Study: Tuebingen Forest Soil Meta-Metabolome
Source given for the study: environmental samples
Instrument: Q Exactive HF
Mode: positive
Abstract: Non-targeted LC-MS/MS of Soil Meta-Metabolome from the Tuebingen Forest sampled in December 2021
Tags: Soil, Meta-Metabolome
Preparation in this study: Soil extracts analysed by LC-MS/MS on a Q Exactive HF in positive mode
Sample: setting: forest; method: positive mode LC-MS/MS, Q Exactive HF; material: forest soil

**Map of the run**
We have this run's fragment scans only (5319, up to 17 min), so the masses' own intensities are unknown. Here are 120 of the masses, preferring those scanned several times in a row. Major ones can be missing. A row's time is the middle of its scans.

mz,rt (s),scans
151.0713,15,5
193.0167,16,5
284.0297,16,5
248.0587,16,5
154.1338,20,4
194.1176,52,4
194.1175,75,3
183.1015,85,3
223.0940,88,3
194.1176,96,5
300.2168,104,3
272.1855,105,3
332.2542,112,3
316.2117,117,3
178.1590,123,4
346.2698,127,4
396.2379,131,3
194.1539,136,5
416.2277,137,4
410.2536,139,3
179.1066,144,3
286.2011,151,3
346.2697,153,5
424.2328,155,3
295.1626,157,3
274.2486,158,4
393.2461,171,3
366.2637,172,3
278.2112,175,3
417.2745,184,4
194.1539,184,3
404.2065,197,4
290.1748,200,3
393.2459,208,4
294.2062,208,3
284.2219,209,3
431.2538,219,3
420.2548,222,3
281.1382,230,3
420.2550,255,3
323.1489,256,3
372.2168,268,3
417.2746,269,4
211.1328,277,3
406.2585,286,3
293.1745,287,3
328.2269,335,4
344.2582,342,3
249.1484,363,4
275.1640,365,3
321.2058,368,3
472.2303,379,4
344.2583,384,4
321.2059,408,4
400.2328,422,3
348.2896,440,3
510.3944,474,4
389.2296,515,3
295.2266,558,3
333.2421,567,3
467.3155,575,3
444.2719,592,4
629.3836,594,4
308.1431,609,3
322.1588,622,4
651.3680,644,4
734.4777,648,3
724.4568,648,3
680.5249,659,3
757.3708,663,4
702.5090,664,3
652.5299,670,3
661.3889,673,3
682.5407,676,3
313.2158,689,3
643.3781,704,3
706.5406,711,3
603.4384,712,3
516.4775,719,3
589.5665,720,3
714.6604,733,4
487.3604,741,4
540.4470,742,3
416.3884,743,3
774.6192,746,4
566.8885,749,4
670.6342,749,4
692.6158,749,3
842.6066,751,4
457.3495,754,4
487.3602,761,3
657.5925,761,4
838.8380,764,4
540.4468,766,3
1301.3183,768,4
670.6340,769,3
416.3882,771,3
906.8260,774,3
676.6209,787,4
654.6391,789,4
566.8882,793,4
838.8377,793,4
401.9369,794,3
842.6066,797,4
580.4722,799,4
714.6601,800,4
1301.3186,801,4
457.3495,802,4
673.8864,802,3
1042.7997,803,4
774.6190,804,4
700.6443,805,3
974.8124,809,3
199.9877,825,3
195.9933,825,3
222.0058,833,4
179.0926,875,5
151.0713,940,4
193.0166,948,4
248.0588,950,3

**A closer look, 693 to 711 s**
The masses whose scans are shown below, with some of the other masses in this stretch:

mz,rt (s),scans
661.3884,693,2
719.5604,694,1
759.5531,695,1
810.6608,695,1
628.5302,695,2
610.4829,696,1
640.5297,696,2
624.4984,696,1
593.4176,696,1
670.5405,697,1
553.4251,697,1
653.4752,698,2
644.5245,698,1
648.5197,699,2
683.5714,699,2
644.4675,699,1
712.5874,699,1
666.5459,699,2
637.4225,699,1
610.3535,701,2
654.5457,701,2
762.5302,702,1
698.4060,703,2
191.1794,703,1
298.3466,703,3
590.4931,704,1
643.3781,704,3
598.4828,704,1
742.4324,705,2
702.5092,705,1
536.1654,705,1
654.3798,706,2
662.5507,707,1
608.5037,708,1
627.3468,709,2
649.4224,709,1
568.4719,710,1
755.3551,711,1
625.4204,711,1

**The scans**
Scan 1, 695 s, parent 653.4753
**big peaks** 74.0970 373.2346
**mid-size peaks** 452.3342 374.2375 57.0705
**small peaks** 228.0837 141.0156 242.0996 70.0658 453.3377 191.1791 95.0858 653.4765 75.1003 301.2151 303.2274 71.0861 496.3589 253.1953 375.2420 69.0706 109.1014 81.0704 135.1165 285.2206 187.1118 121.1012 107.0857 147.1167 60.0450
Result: Ion formula probably C39H66NaO6+. The call may need more than this one scan. Much of the strong signal is not assigned to this ion.

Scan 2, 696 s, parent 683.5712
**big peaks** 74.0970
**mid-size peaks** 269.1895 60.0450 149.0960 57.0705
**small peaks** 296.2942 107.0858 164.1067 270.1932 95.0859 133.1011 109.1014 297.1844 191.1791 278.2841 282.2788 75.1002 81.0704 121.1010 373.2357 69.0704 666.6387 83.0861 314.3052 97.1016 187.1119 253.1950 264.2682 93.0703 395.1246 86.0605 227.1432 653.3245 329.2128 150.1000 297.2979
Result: By mass alone: 107.0858 C8H11+, 95.0859 C7H11+, 74.0970 C4H12N+.

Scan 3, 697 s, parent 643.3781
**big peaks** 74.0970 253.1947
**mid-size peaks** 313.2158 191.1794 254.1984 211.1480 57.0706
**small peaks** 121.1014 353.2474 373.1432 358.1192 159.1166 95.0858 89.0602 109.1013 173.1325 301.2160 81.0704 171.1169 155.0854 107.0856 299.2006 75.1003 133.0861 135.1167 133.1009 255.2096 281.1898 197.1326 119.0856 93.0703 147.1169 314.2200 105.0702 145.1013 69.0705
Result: By mass alone: 171.1169 C13H15+, 109.1013 C8H13+, 95.0858 C7H11+, 89.0602 C4H9O2+, 81.0704 C6H9+, 74.0970 C4H12N+.

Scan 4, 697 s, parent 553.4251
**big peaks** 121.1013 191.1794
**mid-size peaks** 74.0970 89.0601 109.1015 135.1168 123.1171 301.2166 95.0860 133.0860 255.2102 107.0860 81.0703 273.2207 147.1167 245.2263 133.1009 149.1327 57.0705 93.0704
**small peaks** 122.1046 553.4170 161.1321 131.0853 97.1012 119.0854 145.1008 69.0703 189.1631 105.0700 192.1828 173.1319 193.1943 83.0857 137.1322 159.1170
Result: Composition C36H57O4+; not identified further.
Peak formulas, by exact mass: 301.2166 C20H29O2+; 255.2102 C19H27+; 245.2263 C18H29+; 191.1794 C14H23+; 189.1631 C14H21+; 161.1321 C12H17+; 149.1327 C11H17+; 137.1322 C10H17+; 119.0854 C9H11+; 109.1015 C8H13+; 107.0860 C8H11+; 105.0700 C8H9+; 97.1012 C7H13+; 95.0860 C7H11+; 93.0704 C7H9+; 83.0857 C6H11+; 81.0703 C6H9+; 69.0703 C5H9+; 57.0705 C4H9+

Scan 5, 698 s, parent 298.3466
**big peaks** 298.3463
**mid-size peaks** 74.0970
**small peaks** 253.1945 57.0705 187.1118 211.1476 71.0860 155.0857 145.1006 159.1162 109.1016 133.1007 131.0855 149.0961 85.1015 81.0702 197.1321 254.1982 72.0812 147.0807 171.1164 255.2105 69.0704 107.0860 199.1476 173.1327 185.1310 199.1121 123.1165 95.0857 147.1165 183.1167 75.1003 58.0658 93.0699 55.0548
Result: Composition C20H44N+; not identified further.
Peak formulas, by exact mass: 298.3463 C20H44N+ (precursor); 85.1015 C6H13+; 74.0970 C4H12N+; 72.0812 C4H10N+; 71.0860 C5H11+; 69.0704 C5H9+; 57.0705 C4H9+

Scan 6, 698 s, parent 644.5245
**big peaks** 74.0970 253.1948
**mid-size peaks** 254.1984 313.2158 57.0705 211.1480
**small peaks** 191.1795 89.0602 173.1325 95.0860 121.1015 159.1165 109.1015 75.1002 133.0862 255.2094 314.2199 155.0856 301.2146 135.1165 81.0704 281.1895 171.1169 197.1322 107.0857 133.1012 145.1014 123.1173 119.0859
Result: Composition C40H70NO5+; not identified further.
Peak formulas, by exact mass: 313.2158 C21H29O2+; 253.1948 C19H25+; 211.1480 C16H19+; 191.1795 C14H23+; 95.0860 C7H11+; 57.0705 C4H9+

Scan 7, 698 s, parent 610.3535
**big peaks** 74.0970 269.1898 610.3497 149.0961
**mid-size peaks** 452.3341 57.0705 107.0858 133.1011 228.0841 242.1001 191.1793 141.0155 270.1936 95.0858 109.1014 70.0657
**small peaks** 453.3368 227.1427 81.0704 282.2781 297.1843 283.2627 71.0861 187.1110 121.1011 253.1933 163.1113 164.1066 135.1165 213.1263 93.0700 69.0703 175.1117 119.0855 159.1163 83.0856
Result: By mass alone: 109.1014 C8H13+, 107.0858 C8H11+, 95.0858 C7H11+, 81.0704 C6H9+, 74.0970 C4H12N+, 70.0657 C4H8N+.

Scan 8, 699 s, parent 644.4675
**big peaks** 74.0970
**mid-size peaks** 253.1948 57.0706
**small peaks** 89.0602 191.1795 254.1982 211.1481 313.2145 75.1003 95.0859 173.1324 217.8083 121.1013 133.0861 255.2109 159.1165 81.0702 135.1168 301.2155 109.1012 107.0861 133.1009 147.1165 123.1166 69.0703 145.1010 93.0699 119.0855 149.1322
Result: By mass alone: 89.0602 C4H9O2+, 74.0970 C4H12N+.

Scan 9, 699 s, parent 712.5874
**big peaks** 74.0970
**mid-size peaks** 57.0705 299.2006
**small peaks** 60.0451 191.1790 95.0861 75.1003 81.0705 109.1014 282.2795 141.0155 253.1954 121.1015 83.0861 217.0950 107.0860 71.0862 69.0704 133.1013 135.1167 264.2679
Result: Candidate ion formulas, none certain: C45H78NO5+, score 0.78. Under C45H78NO5+: fragment formulas: 299.2006 C20H27O2+, 191.1790 C14H23+, 95.0861 C7H11+, 57.0705 C4H9+.

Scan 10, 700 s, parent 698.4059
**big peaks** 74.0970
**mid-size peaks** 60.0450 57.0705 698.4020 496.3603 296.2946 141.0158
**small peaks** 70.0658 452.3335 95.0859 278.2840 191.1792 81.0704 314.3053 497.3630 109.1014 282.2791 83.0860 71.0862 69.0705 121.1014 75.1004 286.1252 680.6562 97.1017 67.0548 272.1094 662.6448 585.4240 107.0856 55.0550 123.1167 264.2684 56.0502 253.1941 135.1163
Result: By mass alone: 95.0859 C7H11+, 81.0704 C6H9+, 74.0970 C4H12N+.

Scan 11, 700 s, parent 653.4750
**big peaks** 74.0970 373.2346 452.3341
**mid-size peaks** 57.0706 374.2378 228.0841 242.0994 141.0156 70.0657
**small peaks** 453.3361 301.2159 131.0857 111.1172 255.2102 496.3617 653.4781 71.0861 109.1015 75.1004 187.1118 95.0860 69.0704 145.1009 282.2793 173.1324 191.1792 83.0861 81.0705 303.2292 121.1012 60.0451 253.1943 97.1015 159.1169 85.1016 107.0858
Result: By mass alone: 111.1172 C8H15+, 74.0970 C4H12N+.

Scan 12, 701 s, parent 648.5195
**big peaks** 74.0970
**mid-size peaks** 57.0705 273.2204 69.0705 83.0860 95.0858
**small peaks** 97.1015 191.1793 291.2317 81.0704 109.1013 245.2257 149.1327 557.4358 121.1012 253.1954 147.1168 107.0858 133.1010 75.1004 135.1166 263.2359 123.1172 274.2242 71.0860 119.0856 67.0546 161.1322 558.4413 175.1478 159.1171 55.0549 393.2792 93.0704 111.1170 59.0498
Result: Ion formula probably C39H70NO6+.
Peak formulas, by exact mass: 291.2317 C19H31O2+; 253.1954 C19H25+; 191.1793 C14H23+; 149.1327 C11H17+; 109.1013 C8H13+; 107.0858 C8H11+; 97.1015 C7H13+; 95.0858 C7H11+; 83.0860 C6H11+; 81.0704 C6H9+; 69.0705 C5H9+; 57.0705 C4H9+

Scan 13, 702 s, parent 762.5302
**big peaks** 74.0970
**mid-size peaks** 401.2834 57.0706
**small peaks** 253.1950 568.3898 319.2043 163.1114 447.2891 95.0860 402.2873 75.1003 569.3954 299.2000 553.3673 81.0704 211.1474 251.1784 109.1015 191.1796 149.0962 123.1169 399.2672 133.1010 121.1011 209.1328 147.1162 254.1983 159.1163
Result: By mass alone: 95.0860 C7H11+, 74.0970 C4H12N+.

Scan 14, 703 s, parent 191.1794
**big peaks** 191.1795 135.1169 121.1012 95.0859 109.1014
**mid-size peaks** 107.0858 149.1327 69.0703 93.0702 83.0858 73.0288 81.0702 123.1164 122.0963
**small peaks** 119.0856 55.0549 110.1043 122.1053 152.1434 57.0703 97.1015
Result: Composition C14H23+; not identified further. May be an in-source fragment.
Peak formulas, by exact mass: 191.1795 C14H23+ (precursor); 149.1327 C11H17+ loss of C3H6; 119.0856 C9H11+ loss of C5H12; 109.1014 C8H13+ loss of C6H10; 107.0858 C8H11+ loss of C6H12; 97.1015 C7H13+ loss of C7H10; 95.0859 C7H11+ loss of C7H12; 93.0702 C7H9+ loss of C7H14; 83.0858 C6H11+; 81.0702 C6H9+; 69.0703 C5H9+; 57.0703 C4H9+; 55.0549 C4H7+

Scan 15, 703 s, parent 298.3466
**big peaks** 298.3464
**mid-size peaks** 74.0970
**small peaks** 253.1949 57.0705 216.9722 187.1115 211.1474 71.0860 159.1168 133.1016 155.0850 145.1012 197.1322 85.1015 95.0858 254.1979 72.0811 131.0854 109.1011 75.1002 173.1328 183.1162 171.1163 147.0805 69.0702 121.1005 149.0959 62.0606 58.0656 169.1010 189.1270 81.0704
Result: Composition C20H44N+; not identified further.
Peak formulas, by exact mass: 298.3464 C20H44N+ (precursor); 85.1015 C6H13+; 74.0970 C4H12N+; 72.0811 C4H10N+; 71.0860 C5H11+; 57.0705 C4H9+

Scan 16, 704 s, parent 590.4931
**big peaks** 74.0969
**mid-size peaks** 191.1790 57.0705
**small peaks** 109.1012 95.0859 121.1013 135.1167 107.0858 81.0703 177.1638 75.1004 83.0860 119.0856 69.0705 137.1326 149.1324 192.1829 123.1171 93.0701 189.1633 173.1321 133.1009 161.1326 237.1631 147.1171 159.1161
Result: Ion formula probably C40H64NO2+. This ion alone may not settle the call.
Peak formulas, by exact mass: 191.1790 C14H23+; 177.1638 C13H21+; 109.1012 C8H13+; 107.0858 C8H11+; 95.0859 C7H11+; 81.0703 C6H9+; 74.0969 C4H12N+; 57.0705 C4H9+

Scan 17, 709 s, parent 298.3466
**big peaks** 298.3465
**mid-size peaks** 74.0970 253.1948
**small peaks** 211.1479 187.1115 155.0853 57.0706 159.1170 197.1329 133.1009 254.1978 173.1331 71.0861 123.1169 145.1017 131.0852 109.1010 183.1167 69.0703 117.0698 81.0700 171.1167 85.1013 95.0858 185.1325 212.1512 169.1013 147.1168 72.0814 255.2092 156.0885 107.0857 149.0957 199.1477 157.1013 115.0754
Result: Composition C20H44N+; not identified further.

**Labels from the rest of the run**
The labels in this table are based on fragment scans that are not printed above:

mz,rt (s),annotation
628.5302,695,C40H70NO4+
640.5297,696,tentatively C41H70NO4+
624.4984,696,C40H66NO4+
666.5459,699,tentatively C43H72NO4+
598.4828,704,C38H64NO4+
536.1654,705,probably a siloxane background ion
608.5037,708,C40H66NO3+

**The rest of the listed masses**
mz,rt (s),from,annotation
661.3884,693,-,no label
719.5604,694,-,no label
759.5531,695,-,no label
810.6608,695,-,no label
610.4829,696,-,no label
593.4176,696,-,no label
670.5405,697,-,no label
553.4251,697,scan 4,C36H57O4+
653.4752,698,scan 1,tentatively C39H66NaO6+ (the spectrum may be mixed)
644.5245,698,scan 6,C40H70NO5+
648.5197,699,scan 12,tentatively C39H70NO6+
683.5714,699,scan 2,no label
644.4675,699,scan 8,no label
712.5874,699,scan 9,no label
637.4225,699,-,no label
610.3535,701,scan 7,no label
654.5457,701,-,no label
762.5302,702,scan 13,no label
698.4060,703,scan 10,no label
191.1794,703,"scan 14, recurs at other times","C14H23+ (perhaps background, or a peak's tail)"
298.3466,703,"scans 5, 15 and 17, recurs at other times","C20H44N+ (perhaps background, or a peak's tail)"
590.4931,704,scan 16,tentatively C40H64NO2+
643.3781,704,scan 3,no label
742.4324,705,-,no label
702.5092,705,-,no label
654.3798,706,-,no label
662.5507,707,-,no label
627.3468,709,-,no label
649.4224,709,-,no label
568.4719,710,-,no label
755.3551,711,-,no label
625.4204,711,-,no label